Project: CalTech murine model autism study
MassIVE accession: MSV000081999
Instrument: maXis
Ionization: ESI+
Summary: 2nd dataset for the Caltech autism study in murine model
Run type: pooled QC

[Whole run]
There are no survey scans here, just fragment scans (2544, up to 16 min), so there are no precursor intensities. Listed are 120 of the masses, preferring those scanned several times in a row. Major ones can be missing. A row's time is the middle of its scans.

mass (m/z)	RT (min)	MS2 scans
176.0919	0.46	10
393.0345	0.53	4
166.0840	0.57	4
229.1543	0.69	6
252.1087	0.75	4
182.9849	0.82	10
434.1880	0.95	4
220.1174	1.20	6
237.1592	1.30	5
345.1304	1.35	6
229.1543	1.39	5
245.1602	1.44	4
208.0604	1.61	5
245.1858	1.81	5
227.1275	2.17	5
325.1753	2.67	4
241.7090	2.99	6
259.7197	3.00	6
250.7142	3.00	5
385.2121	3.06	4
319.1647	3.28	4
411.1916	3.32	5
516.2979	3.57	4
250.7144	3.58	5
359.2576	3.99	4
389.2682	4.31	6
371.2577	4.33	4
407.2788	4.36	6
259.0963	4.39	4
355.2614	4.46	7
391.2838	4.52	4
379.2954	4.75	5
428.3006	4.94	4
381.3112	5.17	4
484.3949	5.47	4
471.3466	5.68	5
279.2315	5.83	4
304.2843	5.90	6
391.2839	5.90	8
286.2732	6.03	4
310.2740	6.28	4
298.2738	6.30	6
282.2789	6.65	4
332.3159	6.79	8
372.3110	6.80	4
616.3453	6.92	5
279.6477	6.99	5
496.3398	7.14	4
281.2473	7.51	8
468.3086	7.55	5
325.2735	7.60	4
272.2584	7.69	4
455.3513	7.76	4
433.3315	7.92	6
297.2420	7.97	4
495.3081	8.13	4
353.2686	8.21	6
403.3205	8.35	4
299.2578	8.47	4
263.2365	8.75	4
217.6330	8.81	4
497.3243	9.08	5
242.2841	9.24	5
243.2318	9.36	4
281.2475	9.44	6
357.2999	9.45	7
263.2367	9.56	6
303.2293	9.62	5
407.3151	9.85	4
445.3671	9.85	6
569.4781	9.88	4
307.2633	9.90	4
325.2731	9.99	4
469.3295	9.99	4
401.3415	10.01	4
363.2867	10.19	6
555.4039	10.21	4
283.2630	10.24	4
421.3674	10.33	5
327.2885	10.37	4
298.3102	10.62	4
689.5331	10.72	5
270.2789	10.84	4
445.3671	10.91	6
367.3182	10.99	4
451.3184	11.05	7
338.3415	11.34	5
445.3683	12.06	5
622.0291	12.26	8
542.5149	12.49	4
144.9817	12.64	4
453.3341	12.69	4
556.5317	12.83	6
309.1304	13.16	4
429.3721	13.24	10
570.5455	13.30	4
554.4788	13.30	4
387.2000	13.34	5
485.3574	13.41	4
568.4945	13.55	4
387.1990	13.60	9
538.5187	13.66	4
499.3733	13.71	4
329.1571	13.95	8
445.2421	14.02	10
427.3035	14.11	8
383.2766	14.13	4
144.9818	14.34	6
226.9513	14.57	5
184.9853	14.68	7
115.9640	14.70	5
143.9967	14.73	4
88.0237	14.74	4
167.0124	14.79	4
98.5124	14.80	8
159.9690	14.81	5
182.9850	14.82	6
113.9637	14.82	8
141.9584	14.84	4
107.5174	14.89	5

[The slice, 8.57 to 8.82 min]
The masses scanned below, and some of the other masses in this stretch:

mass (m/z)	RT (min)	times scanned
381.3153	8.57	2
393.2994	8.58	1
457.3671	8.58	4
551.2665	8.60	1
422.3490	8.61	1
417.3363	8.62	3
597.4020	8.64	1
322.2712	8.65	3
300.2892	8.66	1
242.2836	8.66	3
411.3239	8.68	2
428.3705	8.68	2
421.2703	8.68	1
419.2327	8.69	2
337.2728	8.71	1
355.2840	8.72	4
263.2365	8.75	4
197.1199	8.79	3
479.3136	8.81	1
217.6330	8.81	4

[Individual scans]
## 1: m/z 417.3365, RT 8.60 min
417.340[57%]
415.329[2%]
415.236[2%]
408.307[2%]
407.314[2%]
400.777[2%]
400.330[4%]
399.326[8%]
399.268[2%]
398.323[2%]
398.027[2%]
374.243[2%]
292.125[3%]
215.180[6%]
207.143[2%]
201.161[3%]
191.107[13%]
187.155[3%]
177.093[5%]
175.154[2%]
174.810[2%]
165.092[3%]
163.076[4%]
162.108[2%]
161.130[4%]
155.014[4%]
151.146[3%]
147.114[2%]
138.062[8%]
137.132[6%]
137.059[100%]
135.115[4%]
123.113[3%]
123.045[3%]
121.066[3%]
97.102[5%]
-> Ranked ion formulas (unconfirmed): C27H45O3+, score 0.94. If C27H45O3+: assigned ions: 399.326 C27H43O2+, 215.180 C16H23+, 191.107 C12H15O2+, 137.132 C10H17+, 137.059 C8H9O2+.

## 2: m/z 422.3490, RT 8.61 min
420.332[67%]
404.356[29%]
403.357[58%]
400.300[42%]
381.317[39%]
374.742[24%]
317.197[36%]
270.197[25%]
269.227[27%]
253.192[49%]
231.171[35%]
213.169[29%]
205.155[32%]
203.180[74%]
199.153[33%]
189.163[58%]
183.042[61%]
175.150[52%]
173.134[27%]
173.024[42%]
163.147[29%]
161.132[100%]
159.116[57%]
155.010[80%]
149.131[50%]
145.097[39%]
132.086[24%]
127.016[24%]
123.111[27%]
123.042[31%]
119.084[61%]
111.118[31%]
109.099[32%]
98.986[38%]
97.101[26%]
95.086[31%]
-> Fragments with one fitting formula: 163.147 C12H19+, 161.132 C12H17+, 159.116 C12H15+, 145.097 C6H13N2O2+, 97.101 C7H13+, 95.086 C7H11+.

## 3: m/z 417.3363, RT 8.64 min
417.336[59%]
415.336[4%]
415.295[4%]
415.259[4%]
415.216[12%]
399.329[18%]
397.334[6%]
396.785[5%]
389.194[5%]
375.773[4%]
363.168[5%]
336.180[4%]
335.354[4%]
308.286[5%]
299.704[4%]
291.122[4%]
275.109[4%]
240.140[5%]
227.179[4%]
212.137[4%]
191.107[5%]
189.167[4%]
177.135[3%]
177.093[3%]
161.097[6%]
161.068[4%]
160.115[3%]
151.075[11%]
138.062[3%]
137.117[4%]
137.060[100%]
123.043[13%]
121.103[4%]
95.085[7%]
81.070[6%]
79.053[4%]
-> Ion C27H45O3+, likely [M+H]+ of C27H44O3; structure open. (p = 0.71).
Peak formulas, by exact mass: 81.070: C6H9+; 95.085: C7H11+; 123.043: C7H7O2+; 137.060: C8H9O2+; 151.075: C9H11O2+; 191.107: C12H15O2+; 417.336: precursor

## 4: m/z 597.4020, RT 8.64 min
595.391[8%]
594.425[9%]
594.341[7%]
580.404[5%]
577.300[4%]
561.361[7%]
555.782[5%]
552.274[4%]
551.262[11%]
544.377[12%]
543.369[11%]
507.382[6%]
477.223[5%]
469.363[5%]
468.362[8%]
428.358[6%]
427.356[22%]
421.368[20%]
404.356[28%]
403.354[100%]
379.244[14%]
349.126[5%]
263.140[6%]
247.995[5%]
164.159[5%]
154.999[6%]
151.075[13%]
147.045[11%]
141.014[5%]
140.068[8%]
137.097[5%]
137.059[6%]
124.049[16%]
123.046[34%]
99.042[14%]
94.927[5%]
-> Mass differences fit 3 H2O to 543.369, C6H8O6 to 421.368.

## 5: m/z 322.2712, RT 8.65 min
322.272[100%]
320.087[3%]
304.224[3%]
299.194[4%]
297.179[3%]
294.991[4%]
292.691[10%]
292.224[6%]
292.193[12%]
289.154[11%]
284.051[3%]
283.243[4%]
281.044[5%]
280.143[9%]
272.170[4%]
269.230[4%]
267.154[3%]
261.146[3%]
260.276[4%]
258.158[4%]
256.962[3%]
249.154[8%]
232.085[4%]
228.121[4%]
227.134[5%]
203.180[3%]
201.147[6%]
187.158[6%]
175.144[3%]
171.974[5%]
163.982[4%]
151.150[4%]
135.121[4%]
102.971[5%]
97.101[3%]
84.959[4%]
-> Ion formula probably C18H37NNaO2+. This ion alone may not settle the call.

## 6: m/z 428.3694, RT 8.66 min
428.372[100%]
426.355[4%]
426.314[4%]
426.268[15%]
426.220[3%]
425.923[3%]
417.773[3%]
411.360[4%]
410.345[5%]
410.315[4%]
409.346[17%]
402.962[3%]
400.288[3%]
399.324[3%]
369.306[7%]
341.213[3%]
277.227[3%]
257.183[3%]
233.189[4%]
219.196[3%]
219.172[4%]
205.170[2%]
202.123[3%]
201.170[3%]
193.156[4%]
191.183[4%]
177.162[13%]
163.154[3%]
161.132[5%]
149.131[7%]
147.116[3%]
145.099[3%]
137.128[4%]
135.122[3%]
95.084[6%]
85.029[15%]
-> Fragments with one fitting formula: 161.132 C12H17+, 85.029 C4H5O2+.

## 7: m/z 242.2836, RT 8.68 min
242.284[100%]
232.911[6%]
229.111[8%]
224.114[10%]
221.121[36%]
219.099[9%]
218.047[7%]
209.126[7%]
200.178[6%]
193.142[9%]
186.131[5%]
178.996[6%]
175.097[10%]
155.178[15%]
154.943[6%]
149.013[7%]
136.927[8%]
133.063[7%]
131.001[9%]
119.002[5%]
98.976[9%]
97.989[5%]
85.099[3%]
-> Ion formula probably C16H36N+.

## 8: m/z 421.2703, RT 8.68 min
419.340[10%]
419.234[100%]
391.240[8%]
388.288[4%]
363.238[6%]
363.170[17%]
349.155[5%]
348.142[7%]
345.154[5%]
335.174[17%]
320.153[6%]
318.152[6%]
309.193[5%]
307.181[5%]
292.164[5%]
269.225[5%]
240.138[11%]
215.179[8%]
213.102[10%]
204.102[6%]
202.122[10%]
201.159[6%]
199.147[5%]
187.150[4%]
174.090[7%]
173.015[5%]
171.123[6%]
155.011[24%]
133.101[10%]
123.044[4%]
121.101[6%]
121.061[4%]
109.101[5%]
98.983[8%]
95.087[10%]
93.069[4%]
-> Fragments with one fitting formula: 133.101 C10H13+, 121.101 C9H13+, 109.101 C8H13+.

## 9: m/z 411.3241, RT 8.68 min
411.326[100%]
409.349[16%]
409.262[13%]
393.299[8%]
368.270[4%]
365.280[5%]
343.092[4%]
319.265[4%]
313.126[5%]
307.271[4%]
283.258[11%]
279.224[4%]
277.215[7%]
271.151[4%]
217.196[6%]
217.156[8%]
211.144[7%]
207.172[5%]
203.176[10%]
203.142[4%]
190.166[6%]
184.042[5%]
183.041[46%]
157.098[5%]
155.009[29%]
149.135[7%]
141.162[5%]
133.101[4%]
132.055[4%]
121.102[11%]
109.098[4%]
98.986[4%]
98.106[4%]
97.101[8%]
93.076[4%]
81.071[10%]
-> Ion formula probably C28H43O2+. A better scan would help confirm this.

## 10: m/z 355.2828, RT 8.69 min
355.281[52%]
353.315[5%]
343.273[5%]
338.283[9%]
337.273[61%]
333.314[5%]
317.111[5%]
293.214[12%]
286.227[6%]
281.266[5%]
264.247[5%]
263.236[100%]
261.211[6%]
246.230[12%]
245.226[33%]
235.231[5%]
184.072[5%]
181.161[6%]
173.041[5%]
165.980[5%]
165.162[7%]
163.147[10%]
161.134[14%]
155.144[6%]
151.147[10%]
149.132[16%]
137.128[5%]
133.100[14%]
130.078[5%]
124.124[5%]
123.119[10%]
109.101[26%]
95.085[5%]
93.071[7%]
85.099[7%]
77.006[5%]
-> Tentative: MG 18:2 (C21H38O4, [M+H]+).
Peak formulas, by exact mass: 93.071: C7H9+; 95.085: C7H11+; 109.101: C8H13+; 133.100: C10H13+; 149.132: C11H17+; 151.147: C11H19+; 155.144: C10H19O+; 163.147: C12H19+; 245.226: C18H29+; 263.236: C18H31O+; 337.273: C21H37O3+; 355.281: precursor

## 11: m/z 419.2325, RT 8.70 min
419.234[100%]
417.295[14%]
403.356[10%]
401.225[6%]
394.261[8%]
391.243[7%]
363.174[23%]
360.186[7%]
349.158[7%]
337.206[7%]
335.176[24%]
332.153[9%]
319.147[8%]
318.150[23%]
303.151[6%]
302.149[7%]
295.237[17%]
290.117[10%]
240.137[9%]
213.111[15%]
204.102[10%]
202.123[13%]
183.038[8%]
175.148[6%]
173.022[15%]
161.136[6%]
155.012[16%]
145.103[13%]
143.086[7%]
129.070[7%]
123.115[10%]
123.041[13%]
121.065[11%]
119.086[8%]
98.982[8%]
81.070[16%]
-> Fragments with one fitting formula: 143.086 C11H11+, 129.070 C10H9+, 121.065 C8H9O+, 119.086 C9H11+, 81.070 C6H9+.

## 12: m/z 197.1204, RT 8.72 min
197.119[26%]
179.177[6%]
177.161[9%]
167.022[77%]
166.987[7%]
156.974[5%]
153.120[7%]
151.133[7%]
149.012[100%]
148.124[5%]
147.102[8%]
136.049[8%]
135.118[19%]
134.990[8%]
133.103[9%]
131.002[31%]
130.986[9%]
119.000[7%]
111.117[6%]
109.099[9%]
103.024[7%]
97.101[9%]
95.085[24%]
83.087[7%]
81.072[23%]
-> Not annotated.

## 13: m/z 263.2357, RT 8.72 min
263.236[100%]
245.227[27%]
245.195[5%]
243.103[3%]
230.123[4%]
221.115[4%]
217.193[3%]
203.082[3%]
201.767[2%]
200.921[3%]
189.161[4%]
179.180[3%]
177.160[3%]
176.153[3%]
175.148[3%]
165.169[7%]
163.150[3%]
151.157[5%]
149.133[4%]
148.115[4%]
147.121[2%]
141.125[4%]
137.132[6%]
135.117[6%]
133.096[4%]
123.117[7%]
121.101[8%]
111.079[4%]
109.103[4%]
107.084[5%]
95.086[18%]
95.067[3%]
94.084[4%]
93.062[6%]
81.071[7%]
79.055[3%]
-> The ion is C18H31O+. Possibly formed in the source.

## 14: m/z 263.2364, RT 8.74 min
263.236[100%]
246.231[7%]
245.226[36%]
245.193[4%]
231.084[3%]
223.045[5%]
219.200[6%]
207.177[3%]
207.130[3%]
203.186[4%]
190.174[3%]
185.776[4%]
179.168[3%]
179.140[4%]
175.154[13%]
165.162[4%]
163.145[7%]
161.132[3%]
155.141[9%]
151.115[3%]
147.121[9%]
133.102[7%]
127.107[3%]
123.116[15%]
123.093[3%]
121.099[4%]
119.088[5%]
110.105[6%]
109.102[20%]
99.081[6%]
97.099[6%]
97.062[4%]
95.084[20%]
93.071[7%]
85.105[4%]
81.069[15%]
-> The ion is C18H31O+. A better scan would help confirm this.

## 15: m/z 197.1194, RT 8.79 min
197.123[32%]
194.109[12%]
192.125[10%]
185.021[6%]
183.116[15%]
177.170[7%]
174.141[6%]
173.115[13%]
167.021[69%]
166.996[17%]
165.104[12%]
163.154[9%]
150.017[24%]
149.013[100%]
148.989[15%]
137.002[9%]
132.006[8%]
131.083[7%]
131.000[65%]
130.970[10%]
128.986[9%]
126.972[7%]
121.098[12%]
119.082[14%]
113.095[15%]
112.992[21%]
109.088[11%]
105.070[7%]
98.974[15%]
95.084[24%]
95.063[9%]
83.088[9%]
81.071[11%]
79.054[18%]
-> No confident match or formula.

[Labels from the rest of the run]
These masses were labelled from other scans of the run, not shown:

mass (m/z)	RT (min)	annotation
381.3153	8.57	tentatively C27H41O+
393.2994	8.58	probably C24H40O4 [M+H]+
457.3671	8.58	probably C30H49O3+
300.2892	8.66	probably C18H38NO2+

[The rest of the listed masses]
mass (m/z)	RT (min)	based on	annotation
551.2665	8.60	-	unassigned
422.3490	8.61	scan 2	unassigned
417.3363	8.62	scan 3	probably C27H44O3 [M+H]+
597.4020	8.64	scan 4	unassigned
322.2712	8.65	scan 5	tentatively C18H37NNaO2+
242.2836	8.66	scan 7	tentatively C16H36N+
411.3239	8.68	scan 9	tentatively C28H43O2+
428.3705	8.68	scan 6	unassigned
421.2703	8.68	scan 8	unassigned
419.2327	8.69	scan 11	unassigned
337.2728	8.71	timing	probably [M+H-H2O]+ of the molecule that gives 355.2840 (tentatively MG 18:2 or an isomer)
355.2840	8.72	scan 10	tentatively MG 18:2 or an isomer, C21H38O4 [M+H]+
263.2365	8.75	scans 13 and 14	probably C18H31O+
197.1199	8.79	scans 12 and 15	unassigned
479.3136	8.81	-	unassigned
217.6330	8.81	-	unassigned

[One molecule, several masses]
- At 8.72 min, 2 masses probably come from one molecule, tentatively MG 18:2 or an isomer (C21H38O4): 355.2840 [M+H]+ and 337.2728 [M+H-H2O]+.